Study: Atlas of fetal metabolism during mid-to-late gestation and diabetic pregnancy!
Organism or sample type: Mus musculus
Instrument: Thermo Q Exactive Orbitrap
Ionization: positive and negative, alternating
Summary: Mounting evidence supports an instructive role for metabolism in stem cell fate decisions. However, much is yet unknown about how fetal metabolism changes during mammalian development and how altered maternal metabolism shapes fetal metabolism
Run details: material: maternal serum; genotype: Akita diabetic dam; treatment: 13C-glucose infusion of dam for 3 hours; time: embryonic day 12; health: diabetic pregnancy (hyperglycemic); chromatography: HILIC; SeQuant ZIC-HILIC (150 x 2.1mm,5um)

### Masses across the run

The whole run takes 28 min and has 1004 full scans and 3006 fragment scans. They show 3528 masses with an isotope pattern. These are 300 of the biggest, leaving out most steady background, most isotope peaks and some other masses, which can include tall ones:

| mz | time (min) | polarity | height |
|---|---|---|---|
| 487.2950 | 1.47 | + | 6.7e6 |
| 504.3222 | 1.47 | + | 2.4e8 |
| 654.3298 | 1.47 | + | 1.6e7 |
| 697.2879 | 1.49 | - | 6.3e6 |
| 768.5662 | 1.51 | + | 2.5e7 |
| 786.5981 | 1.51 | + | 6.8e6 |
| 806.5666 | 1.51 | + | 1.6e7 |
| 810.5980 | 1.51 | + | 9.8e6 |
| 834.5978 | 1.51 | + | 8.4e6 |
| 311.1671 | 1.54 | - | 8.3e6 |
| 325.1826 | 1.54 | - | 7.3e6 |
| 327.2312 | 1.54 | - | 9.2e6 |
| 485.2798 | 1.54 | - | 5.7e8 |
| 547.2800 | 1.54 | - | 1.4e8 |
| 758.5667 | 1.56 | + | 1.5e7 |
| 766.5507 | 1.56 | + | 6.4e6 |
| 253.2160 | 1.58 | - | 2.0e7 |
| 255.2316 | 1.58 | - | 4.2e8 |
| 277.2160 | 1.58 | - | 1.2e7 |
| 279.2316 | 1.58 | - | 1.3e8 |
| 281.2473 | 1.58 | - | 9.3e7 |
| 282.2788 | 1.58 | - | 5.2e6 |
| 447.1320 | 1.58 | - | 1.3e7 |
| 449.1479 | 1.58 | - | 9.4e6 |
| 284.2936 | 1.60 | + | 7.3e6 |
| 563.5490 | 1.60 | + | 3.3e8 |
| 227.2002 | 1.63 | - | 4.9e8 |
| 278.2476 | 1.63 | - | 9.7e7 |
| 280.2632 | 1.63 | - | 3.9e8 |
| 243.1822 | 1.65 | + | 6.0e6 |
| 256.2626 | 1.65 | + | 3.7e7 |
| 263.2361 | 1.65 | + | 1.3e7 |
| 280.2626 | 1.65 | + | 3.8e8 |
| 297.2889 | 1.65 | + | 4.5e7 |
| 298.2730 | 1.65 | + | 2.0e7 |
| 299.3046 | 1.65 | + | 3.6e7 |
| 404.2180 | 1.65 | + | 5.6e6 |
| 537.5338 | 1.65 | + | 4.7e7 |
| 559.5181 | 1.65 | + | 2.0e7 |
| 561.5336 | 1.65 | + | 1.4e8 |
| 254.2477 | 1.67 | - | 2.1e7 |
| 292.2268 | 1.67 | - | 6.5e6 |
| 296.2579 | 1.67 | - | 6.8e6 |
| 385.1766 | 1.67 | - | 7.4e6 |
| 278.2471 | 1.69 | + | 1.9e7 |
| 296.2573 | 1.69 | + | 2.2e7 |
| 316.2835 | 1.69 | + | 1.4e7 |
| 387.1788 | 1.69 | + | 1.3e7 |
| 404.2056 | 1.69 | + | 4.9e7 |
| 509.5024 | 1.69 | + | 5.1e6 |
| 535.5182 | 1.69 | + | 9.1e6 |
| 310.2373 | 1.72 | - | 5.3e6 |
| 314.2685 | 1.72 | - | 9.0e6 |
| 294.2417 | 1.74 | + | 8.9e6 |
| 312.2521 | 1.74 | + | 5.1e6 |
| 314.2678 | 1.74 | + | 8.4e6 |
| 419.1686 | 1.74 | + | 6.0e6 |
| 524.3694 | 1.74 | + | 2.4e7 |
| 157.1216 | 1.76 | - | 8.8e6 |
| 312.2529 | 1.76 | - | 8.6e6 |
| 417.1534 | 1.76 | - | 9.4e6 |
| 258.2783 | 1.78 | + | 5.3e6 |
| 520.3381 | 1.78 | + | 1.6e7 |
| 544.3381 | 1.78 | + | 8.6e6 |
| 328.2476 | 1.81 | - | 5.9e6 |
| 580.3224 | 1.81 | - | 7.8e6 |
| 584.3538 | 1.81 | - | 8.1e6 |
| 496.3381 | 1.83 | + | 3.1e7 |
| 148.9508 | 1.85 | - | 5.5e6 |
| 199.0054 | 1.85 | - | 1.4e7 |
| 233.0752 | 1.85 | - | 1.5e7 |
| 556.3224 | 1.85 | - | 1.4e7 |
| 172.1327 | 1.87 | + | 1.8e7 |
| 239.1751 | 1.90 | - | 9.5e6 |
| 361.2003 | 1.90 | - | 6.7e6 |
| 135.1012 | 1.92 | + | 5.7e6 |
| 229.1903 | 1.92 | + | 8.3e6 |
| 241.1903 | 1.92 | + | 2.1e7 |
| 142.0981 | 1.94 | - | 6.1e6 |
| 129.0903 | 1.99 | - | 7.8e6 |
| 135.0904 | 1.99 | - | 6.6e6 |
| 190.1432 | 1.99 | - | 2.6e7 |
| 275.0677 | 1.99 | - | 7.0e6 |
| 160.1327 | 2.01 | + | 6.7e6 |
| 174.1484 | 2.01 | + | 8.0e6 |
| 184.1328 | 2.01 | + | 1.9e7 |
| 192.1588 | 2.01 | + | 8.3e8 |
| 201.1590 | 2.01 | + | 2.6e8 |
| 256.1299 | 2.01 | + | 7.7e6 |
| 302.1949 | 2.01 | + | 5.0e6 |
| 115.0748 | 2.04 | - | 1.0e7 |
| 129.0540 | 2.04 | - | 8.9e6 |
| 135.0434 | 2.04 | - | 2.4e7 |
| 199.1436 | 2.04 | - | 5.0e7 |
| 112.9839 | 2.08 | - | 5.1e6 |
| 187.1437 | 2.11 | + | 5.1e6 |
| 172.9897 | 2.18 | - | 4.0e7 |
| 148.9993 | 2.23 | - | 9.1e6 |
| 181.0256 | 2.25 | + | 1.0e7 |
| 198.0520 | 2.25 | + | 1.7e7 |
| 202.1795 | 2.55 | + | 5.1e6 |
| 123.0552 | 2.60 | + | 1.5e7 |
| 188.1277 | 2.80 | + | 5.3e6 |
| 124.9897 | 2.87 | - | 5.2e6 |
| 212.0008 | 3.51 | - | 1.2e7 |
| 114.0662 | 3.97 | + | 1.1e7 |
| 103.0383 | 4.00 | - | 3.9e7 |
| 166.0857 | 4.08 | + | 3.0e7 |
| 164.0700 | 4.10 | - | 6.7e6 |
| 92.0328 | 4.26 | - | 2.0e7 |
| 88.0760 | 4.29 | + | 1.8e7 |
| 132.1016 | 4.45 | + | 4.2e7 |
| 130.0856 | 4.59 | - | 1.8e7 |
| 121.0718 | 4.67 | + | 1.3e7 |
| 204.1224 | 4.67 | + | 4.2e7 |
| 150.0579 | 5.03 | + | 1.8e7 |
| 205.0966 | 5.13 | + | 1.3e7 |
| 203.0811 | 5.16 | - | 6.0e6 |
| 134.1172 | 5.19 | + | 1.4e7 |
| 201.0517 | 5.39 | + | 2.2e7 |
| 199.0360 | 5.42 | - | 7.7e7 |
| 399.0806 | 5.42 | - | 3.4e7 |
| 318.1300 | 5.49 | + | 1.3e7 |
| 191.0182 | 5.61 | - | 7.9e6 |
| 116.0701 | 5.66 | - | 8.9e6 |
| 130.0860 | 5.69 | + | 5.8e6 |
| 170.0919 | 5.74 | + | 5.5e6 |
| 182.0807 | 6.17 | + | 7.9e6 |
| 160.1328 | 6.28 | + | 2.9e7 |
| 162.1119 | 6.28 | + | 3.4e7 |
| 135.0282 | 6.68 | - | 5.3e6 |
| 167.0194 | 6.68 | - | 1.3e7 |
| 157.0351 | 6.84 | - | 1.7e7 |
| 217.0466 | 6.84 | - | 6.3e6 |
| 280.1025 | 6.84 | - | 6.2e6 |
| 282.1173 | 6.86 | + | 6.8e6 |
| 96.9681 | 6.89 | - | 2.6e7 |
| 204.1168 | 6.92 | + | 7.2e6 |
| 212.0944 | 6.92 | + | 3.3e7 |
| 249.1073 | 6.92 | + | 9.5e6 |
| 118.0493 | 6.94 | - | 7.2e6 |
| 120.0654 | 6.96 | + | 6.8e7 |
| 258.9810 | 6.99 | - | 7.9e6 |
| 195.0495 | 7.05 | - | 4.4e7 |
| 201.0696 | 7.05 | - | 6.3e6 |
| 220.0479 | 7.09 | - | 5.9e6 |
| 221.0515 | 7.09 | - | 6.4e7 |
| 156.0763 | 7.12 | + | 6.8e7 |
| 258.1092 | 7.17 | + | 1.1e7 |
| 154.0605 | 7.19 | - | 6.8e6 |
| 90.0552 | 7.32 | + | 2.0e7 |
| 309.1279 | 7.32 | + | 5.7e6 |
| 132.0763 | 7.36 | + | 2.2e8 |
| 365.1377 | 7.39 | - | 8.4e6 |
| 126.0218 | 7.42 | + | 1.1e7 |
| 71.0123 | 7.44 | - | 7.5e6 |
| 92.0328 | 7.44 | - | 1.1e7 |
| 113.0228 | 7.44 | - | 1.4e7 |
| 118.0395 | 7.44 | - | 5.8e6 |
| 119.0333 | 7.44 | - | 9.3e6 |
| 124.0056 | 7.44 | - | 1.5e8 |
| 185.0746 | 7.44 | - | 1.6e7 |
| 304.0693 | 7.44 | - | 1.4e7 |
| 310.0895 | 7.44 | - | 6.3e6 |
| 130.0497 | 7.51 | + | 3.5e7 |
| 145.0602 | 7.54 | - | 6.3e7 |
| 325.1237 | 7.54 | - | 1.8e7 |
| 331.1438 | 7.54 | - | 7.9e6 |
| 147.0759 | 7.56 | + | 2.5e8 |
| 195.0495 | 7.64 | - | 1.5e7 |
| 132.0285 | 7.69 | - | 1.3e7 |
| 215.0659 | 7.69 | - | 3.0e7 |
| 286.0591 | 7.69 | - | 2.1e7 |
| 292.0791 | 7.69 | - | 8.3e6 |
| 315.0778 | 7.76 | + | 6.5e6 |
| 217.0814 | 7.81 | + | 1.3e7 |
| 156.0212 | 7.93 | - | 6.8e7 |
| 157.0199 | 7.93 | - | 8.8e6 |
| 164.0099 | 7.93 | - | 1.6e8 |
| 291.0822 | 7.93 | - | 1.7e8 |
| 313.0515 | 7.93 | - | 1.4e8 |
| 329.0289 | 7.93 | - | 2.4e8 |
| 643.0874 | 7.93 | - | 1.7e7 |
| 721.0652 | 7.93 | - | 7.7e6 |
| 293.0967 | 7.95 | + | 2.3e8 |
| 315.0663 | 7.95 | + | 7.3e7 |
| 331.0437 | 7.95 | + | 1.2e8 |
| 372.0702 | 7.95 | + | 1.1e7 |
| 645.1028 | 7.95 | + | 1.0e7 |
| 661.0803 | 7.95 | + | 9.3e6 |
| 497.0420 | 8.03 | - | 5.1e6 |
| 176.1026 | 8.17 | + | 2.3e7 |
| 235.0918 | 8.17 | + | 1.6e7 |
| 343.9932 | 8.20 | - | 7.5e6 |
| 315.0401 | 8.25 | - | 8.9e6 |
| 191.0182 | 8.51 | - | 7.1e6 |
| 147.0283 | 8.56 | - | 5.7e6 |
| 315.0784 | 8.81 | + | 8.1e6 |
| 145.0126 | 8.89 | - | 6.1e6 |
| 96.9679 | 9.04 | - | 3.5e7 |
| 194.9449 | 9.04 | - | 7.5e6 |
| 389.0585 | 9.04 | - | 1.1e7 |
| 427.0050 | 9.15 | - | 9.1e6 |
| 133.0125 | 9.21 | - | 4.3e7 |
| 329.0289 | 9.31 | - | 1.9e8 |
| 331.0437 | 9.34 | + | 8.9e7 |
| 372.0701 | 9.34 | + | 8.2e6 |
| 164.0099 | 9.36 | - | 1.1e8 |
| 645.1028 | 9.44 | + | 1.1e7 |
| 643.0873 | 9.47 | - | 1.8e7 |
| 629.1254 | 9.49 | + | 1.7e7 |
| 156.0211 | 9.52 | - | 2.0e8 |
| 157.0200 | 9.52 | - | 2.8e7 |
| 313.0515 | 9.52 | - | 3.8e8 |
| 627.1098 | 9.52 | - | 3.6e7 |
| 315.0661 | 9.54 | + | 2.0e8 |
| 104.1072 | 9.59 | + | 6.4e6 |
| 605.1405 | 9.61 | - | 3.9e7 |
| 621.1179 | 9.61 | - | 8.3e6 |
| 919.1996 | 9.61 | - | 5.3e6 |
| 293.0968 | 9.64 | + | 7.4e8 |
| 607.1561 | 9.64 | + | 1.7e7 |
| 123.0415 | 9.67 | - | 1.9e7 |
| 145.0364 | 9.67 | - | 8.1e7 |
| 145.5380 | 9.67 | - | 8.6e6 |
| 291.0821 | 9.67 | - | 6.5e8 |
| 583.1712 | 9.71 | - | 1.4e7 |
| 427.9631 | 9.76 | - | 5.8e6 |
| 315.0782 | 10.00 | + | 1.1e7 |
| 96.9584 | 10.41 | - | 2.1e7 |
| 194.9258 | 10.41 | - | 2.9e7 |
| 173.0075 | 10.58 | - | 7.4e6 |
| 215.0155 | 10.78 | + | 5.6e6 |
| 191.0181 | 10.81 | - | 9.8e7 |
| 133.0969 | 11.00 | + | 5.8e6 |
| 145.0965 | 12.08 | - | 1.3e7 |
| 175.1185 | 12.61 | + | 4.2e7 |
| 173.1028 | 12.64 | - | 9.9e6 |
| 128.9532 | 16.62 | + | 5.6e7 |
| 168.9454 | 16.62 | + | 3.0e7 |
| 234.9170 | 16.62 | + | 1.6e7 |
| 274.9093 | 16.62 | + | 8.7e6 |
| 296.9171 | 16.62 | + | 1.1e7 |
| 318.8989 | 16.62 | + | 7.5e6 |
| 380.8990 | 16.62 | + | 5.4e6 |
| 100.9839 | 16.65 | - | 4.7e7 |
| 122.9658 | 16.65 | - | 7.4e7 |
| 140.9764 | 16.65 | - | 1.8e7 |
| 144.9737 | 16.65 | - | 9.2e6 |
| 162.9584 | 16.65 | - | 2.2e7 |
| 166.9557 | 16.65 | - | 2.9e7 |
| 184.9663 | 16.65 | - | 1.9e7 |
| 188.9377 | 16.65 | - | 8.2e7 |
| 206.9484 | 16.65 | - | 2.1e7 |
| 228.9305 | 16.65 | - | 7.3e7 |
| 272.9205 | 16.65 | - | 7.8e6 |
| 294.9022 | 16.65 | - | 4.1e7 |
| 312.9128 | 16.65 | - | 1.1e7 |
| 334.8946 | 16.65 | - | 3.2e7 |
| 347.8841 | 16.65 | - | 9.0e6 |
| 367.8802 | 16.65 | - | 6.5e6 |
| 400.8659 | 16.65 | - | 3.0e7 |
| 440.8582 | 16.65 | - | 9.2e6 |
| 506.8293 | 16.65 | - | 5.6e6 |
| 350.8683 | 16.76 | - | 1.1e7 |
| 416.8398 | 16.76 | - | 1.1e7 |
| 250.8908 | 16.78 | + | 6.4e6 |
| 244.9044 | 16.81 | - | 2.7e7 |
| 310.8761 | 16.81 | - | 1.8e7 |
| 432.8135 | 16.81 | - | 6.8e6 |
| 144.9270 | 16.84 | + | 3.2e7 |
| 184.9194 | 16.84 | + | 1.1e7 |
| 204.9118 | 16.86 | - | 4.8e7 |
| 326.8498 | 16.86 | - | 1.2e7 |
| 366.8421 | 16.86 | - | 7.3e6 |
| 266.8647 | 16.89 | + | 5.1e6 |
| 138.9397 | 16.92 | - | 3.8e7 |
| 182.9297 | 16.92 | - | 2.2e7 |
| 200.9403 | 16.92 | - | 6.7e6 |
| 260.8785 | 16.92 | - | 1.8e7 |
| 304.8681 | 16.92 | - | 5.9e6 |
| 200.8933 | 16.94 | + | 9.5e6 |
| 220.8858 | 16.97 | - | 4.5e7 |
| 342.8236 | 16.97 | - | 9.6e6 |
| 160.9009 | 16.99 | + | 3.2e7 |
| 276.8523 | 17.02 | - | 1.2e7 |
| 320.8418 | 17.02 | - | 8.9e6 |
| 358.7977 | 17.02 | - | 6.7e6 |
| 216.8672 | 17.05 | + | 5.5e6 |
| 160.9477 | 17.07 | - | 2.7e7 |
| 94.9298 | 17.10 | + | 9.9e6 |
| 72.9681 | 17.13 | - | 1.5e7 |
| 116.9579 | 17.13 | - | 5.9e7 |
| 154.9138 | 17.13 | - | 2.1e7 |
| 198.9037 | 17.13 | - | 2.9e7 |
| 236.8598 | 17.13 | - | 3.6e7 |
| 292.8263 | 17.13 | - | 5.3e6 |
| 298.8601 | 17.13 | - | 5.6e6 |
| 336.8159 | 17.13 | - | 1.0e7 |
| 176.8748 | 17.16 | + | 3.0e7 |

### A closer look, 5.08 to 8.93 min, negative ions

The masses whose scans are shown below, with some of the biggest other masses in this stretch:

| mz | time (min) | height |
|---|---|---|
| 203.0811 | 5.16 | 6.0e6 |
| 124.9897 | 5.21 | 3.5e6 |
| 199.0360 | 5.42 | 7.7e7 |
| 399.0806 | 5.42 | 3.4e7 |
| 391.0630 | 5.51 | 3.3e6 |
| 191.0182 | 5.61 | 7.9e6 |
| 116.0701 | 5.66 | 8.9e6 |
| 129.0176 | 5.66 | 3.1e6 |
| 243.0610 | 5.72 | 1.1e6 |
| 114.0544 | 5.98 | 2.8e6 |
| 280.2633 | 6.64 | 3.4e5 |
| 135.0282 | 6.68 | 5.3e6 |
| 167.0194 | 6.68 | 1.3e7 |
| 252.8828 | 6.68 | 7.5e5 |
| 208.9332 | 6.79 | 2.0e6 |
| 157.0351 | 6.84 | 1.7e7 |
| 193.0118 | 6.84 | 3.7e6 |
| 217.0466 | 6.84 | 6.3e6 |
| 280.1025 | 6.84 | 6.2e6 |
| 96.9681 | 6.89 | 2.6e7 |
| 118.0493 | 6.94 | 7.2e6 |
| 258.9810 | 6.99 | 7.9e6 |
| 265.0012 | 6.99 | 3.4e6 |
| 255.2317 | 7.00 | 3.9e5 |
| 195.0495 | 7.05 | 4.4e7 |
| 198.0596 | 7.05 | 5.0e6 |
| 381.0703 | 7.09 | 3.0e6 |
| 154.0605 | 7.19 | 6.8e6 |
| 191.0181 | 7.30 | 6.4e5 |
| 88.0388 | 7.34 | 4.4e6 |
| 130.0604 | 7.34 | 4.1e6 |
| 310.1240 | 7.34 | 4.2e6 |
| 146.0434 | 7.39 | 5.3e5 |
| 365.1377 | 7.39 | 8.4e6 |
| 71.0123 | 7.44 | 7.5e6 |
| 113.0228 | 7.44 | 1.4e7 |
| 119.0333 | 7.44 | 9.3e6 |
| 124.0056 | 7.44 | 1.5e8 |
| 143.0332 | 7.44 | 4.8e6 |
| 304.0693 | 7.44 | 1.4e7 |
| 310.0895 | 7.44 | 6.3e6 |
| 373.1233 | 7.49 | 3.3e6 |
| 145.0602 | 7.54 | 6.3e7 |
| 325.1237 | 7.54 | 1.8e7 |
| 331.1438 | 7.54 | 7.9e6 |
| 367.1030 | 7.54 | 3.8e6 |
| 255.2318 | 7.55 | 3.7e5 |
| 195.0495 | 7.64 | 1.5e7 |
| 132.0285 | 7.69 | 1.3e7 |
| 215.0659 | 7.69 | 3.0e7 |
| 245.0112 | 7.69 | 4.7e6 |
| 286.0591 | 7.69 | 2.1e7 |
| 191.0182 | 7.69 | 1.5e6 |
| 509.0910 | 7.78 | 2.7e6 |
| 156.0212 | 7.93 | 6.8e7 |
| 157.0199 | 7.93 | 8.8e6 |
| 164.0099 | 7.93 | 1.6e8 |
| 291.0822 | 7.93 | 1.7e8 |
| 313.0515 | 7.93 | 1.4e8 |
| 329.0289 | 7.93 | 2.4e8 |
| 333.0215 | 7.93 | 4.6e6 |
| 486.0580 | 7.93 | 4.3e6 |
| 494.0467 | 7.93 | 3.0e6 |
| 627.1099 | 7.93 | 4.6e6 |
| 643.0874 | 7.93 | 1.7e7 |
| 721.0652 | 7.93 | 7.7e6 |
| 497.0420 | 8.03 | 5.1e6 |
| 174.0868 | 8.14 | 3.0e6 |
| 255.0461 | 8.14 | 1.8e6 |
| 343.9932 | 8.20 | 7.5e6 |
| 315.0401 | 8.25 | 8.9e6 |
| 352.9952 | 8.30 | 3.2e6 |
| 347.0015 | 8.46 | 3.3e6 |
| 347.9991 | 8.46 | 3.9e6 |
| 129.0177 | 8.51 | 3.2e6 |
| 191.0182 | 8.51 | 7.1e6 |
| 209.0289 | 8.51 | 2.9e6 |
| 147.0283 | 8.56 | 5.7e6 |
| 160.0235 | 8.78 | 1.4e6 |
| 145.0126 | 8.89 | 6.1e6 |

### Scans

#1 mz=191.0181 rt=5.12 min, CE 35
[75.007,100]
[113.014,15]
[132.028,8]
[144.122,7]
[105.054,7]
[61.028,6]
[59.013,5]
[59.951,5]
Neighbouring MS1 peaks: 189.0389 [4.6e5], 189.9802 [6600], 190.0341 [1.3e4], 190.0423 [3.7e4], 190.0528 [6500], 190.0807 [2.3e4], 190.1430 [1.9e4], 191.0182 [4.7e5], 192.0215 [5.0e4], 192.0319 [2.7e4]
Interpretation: Ion formula probably C6H7O7-. A better scan would help confirm this. Some main peaks are unassigned, so the spectrum may be mixed.

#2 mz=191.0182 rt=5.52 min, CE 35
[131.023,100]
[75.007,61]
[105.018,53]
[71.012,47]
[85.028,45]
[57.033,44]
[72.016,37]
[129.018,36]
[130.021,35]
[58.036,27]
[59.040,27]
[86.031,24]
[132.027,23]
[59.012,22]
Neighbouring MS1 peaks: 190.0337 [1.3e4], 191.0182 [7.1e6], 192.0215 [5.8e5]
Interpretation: Ion formula probably C6H7O7-. A better scan would help confirm this. Some main peaks are unassigned, so the spectrum may be mixed.

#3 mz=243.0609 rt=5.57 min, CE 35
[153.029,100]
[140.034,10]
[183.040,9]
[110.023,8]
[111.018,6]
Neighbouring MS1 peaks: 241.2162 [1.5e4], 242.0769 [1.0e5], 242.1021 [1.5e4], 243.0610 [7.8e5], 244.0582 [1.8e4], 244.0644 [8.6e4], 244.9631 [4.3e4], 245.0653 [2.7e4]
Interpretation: [M-H]- of Pseudouridine (C9H12N2O6); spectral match. OCC1OC(c2cnc(O)nc2O)C(O)C1O

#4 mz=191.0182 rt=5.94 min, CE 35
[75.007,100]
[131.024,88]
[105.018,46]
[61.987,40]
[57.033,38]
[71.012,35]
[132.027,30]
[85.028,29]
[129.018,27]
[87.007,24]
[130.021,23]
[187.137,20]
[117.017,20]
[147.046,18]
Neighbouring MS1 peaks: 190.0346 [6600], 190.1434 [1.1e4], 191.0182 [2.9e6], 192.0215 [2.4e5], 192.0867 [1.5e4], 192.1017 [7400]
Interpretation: Ion formula probably C6H7O7-. A better scan would help confirm this. Some main peaks are unassigned, so the spectrum may be mixed.

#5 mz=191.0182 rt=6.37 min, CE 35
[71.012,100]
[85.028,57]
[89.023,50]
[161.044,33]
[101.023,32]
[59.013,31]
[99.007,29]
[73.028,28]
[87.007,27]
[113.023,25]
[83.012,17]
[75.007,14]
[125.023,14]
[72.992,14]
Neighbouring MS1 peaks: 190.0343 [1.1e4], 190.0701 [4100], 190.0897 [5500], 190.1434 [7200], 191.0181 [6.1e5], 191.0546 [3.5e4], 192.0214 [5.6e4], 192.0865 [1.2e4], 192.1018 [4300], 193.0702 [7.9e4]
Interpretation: Ion formula probably C6H7O7-. A better scan would help confirm this. Some main peaks are unassigned, so the spectrum may be mixed.

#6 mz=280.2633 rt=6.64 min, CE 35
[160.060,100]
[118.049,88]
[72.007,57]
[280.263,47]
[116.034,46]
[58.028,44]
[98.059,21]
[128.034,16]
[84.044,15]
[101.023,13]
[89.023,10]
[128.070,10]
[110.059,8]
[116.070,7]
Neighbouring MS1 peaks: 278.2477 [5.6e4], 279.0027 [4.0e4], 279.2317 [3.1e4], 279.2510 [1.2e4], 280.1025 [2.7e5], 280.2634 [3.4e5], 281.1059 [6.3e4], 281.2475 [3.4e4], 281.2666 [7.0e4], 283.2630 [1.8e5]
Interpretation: Ion formula probably C18H34NO-. A better scan would help confirm this. Some main peaks are unassigned, so the spectrum may be mixed.

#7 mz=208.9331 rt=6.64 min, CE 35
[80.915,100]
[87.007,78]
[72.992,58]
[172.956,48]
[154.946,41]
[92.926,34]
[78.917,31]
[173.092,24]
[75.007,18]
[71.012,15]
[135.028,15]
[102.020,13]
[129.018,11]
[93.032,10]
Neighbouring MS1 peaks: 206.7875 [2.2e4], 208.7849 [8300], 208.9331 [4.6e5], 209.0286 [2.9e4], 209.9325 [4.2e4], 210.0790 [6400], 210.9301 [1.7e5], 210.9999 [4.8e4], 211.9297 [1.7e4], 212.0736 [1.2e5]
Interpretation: Mass differences fit HCl to 172.956.

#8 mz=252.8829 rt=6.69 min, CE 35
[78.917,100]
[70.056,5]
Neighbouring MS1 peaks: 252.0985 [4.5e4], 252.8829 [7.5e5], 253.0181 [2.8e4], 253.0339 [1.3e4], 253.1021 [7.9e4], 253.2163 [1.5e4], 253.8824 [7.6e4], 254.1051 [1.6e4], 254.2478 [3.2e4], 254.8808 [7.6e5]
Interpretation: Reads as inorganic or metal-containing ion.

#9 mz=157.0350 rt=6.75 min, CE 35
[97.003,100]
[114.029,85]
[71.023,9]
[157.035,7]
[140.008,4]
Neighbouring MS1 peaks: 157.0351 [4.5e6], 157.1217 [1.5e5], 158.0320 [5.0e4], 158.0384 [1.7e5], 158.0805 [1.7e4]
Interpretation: Ion formula probably C4H5N4O3-. The call may need more than this one scan. Some main peaks are unassigned, so the spectrum may be mixed.

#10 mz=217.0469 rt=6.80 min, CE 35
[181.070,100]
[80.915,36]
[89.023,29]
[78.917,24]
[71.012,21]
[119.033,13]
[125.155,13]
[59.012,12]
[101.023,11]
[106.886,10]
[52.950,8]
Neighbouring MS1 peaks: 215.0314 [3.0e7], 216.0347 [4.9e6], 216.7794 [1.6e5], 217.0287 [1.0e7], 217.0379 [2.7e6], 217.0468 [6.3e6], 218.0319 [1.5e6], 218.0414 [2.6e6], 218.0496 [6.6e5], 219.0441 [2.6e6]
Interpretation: Tentatively Mannitol, OCC(O)C(O)C(O)C(O)CO or a related isomer (C6H14O6, [M+Cl]-). Some main peaks are unassigned, so the spectrum may be mixed. The spectrum may be mixed.

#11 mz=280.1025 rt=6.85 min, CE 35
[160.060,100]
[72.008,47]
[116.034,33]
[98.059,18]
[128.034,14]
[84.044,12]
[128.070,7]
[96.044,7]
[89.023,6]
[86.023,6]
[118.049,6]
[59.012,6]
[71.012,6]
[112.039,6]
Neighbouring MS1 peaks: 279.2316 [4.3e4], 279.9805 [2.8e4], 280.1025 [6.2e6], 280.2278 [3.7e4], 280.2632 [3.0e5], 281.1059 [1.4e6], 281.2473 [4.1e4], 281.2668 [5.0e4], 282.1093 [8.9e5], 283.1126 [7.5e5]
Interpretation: C10H18NO8-; most likely C10H19NO8 as [M-H]-. No structure assigned.

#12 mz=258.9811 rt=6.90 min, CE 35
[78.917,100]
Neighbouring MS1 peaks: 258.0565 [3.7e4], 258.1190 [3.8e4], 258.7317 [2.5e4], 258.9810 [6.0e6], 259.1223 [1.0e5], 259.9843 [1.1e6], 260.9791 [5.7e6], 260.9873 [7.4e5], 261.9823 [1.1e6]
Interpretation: Reads as inorganic or metal-containing ion. A better scan would help confirm this.

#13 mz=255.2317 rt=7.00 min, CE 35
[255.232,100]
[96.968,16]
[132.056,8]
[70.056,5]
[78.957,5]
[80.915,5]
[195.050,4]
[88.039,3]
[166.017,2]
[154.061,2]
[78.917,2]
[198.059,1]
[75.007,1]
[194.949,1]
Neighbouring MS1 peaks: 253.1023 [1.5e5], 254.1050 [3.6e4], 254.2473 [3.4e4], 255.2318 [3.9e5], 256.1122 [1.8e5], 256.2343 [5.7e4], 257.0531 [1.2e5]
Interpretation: The ion is C16H31O2-.

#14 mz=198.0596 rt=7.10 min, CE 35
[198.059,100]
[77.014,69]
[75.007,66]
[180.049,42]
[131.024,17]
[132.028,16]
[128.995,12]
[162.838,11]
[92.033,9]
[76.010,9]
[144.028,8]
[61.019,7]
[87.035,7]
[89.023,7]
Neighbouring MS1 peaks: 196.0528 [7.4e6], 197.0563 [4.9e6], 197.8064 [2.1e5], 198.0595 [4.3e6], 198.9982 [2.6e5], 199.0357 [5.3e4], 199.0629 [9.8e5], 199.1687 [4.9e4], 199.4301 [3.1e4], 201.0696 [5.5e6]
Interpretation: Mass differences fit H2O to 180.049, 3 H2O to 144.028.

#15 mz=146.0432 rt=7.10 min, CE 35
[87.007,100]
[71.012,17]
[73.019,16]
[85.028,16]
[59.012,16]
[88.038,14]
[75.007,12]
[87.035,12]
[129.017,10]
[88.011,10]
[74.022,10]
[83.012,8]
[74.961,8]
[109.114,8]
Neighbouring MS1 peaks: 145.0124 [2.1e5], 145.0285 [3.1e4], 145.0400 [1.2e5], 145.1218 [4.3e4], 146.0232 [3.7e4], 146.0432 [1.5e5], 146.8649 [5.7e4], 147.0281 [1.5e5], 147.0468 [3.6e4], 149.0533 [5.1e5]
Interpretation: Mass differences fit NH3 to 129.017, C2H5NO2 to 71.012.

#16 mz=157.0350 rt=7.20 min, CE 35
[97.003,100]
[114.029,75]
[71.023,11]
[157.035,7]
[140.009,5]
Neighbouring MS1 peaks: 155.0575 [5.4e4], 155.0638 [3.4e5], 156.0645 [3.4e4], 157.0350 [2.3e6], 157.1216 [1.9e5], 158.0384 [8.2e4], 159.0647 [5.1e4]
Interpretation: Ion formula probably C4H5N4O3-. The call may need more than this one scan. Some main peaks are unassigned, so the spectrum may be mixed.

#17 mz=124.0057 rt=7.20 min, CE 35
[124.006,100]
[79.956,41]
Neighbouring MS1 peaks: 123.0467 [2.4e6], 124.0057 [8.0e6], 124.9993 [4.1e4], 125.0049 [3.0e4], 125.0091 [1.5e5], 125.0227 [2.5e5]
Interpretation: Reads as inorganic or metal-containing ion.

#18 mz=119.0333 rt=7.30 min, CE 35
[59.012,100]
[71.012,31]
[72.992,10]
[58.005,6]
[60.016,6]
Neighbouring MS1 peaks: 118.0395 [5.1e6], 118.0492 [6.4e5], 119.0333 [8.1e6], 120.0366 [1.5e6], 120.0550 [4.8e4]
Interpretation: Possibly a dimer of the ion at 59.012. Mass differences fit C2H6O to 72.992, C2H4O2 to 59.012.

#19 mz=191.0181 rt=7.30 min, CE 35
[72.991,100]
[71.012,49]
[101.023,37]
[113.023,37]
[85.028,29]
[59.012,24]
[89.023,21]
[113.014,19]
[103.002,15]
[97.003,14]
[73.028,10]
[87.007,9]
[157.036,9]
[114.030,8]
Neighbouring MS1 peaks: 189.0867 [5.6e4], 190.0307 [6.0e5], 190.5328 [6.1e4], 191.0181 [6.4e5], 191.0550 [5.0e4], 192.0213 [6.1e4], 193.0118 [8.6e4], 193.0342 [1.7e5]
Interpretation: Ion formula probably C6H7O7-. Some main peaks are unassigned, so the spectrum may be mixed.

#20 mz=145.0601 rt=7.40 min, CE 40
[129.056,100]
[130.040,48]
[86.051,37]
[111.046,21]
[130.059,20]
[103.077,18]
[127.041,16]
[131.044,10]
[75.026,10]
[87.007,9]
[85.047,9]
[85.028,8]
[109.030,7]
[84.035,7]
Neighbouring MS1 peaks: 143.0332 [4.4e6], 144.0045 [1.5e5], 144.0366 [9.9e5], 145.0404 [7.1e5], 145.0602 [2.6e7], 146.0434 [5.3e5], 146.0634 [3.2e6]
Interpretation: Unknown.

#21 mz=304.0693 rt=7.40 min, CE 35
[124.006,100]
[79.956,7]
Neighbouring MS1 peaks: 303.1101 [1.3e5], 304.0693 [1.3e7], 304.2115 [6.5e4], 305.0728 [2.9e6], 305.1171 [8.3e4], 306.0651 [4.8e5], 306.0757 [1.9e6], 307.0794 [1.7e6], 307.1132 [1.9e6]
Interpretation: Ion formula probably C8H18NO9S-. Another ion of the same compound would help confirm this. Some main peaks are unassigned, so the spectrum may be mixed.

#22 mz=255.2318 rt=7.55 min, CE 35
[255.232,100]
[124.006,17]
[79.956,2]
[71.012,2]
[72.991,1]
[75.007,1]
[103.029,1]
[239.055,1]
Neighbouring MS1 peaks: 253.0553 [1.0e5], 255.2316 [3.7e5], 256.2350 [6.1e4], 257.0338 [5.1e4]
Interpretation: C16H31O2-; most likely C16H32O2 as [M-H]-. No structure assigned.

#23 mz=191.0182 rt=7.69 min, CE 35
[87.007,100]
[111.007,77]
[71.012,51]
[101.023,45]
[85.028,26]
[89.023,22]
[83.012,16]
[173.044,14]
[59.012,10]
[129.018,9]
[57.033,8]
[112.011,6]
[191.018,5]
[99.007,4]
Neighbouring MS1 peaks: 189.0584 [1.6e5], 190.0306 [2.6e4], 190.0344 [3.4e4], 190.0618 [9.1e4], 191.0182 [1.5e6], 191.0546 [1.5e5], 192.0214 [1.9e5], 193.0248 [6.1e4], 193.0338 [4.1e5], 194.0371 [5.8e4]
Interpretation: The ion is C6H7O7-. Some main peaks are unassigned, so the spectrum may be mixed.

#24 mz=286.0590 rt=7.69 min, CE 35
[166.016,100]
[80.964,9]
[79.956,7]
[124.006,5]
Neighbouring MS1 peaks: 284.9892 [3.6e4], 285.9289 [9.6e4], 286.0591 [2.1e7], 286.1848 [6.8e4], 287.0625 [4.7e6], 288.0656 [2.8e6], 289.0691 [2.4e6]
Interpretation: C8H16NO8S-; most likely C8H17NO8S as [M-H]-. No structure assigned.

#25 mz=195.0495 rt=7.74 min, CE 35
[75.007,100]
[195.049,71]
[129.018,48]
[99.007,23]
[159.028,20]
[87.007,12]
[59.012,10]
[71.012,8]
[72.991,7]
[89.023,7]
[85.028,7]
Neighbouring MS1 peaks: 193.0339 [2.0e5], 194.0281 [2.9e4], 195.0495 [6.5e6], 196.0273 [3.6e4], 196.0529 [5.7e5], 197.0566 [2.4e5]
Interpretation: The ion is C6H11O7-. A better scan would help confirm this. Some main peaks are unassigned, so the spectrum may be mixed.

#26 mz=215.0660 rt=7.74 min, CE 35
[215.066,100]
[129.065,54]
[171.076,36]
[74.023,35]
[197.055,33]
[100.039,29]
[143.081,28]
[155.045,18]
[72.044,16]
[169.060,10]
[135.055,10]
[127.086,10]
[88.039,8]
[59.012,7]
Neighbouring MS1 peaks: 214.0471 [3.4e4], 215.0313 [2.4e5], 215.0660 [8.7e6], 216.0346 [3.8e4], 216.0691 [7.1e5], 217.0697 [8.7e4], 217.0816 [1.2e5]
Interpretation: Mass differences fit H2O to 197.055, CO2 to 171.076, C2H4O2 to 155.045, C3H2O3 to 129.065.

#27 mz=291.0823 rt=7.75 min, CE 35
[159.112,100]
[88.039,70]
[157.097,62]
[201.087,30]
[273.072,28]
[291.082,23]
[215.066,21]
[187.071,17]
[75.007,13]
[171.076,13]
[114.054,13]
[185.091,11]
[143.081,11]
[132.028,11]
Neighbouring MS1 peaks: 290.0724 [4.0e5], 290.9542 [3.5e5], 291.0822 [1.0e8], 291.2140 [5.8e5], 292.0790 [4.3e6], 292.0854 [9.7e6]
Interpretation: Best structure, with high confidence: EDTA, O=C(O)CN(CCN(CC(=O)O)CC(=O)O)CC(=O)O (C10H16N2O8, [M-H]-).

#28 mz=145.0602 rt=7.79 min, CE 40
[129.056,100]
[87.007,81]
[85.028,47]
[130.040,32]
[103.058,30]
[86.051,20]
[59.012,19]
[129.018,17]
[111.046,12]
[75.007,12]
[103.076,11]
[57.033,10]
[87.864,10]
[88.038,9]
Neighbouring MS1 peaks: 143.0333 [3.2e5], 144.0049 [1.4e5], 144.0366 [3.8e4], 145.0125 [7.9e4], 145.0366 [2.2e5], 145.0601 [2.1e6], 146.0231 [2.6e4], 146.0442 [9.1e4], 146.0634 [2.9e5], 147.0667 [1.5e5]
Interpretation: The ion is C5H9N2O3-. A better scan would help confirm this. Some main peaks are unassigned, so the spectrum may be mixed.

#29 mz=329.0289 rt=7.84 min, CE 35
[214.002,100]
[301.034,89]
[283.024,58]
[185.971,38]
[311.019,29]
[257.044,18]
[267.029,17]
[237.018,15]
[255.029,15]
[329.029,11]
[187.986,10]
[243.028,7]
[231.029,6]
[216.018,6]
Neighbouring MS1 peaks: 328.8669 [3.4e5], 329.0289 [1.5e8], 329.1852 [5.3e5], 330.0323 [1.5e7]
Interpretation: Ion formula probably C16H9O8-. The call may need more than this one scan.
Peak formulas, by exact mass:
  329.029 = C16H9O8- (precursor)
  301.034 = C15H9O7- (loss of CO)
  257.044 = C14H9O5- (loss of C2O3)
  243.028 = C13H7O5- (loss of C3H2O3)
  231.029 = C12H7O5- (loss of C4H2O3)

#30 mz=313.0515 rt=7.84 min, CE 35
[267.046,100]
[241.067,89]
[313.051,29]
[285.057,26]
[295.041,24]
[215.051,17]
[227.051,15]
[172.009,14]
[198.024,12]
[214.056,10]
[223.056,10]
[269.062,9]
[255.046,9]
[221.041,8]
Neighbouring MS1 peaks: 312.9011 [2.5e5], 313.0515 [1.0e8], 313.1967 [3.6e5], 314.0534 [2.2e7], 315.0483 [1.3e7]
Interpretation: Mass differences fit H2O to 295.041, CO to 285.057, CH2O2 to 267.046, C3H2O3 to 227.051.

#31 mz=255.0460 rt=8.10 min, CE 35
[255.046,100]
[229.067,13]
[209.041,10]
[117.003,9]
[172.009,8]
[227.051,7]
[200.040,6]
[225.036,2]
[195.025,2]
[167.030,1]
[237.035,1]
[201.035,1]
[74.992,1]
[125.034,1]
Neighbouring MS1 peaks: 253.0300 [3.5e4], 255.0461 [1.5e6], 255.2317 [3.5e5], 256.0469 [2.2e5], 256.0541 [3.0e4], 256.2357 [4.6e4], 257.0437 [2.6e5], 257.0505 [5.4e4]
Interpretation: Mass differences fit CO to 227.051, CH2O to 225.036, CH2O2 to 209.041, C2H4O2 to 195.025.

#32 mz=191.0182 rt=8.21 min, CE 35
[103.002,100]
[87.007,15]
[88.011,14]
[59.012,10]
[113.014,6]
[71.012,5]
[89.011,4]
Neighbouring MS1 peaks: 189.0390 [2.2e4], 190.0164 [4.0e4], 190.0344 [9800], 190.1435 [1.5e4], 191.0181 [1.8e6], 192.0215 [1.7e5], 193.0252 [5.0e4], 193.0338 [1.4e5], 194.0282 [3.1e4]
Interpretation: C6H7O7-; most likely C6H8O7 as [M-H]-. No structure assigned. Some main peaks are unassigned, so the spectrum may be mixed.

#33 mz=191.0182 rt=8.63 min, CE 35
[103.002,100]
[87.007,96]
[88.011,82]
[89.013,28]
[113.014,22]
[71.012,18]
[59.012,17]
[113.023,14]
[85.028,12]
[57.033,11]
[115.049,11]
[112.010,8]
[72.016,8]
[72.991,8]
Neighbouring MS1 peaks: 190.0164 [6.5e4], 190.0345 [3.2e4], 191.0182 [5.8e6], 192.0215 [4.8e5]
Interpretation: C6H7O7-; most likely C6H8O7 as [M-H]-. No structure assigned. Some main peaks are unassigned, so the spectrum may be mixed.

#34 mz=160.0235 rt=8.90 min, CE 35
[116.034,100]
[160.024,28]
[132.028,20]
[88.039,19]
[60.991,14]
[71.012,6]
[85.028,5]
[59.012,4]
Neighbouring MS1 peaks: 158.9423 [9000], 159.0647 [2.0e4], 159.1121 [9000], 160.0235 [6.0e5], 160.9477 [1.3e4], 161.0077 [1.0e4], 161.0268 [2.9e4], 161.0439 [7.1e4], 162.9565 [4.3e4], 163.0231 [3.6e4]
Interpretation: Mass differences fit CO to 132.028, CO2 to 116.034.

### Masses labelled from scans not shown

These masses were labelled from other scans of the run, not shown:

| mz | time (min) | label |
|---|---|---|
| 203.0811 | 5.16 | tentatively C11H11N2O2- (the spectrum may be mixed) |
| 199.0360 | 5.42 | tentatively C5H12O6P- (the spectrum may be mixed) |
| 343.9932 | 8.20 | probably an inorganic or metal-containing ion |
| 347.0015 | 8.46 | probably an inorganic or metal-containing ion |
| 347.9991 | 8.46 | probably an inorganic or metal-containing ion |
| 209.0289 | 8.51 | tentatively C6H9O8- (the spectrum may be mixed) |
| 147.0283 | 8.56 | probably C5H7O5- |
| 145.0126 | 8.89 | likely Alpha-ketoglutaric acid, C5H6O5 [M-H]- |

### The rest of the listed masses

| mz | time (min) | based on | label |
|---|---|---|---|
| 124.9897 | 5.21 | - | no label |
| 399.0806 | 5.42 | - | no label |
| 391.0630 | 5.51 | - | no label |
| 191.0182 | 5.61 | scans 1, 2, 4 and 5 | tentatively C6H7O7- (the spectrum may be mixed) |
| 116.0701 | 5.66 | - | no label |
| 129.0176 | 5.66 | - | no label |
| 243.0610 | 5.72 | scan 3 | putatively Pseudouridine, C9H12N2O6 [M-H]- |
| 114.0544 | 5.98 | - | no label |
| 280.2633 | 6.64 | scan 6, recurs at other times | tentatively C18H34NO- (the spectrum may be mixed) (perhaps background, or a peak's tail) |
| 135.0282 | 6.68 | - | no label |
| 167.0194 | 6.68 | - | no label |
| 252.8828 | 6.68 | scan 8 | probably an inorganic or metal-containing ion |
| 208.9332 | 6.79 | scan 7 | no label |
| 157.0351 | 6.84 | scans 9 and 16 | tentatively C4H5N4O3- (the spectrum may be mixed) |
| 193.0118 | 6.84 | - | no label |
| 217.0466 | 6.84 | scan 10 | tentatively Mannitol or an isomer, C6H14O6 [M+Cl]- (the spectrum may be mixed) |
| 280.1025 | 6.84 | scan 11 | probably C10H19NO8 [M-H]- |
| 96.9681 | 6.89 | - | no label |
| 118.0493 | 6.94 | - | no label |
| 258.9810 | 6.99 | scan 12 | probably an inorganic or metal-containing ion |
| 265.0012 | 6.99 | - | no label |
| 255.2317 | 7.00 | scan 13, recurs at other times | probably C16H31O2- (perhaps background, or a peak's tail) |
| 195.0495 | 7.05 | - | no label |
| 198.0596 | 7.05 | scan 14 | no label |
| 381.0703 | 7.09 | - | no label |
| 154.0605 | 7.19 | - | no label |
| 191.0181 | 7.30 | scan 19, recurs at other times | tentatively C6H7O7- (the spectrum may be mixed) (perhaps background, or a peak's tail) |
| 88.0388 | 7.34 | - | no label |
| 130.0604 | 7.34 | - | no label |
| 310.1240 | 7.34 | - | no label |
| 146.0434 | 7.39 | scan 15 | no label |
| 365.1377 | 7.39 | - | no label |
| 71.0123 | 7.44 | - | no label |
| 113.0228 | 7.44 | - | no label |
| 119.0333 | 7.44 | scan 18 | no label |
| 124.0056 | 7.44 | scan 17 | probably an inorganic or metal-containing ion |
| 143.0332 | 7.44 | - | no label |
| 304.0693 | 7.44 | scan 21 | tentatively C8H18NO9S- (the spectrum may be mixed) |
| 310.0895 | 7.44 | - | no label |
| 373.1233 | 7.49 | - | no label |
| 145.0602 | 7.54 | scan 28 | probably C5H9N2O3- (the spectrum may be mixed) |
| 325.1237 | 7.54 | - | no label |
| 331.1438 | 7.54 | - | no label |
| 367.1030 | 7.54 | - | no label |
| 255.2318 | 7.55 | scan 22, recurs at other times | probably C16H32O2 [M-H]- (perhaps background, or a peak's tail) |
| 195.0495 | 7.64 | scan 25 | probably C6H11O7- (the spectrum may be mixed) |
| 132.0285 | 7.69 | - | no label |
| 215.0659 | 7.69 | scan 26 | no label |
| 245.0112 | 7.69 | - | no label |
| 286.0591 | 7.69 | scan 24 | probably C8H17NO8S [M-H]- |
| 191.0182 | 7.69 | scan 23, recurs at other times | probably C6H7O7- (the spectrum may be mixed) (perhaps background, or a peak's tail) |
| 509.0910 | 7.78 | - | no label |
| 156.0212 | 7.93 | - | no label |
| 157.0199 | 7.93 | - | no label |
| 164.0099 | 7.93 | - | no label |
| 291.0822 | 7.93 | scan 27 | likely EDTA, C10H16N2O8 [M-H]-, usually a lab contaminant |
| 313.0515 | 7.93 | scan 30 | no label |
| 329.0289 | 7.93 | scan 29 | tentatively C16H9O8- |
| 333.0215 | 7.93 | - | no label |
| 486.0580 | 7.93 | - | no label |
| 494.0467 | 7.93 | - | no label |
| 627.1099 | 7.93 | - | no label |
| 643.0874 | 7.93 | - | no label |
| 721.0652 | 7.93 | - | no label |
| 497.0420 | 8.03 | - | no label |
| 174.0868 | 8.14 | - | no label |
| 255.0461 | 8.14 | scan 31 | no label |
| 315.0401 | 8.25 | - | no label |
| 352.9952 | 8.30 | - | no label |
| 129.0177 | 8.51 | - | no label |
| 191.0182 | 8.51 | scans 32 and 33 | probably C6H8O7 [M-H]- (the spectrum may be mixed) |
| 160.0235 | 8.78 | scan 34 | no label |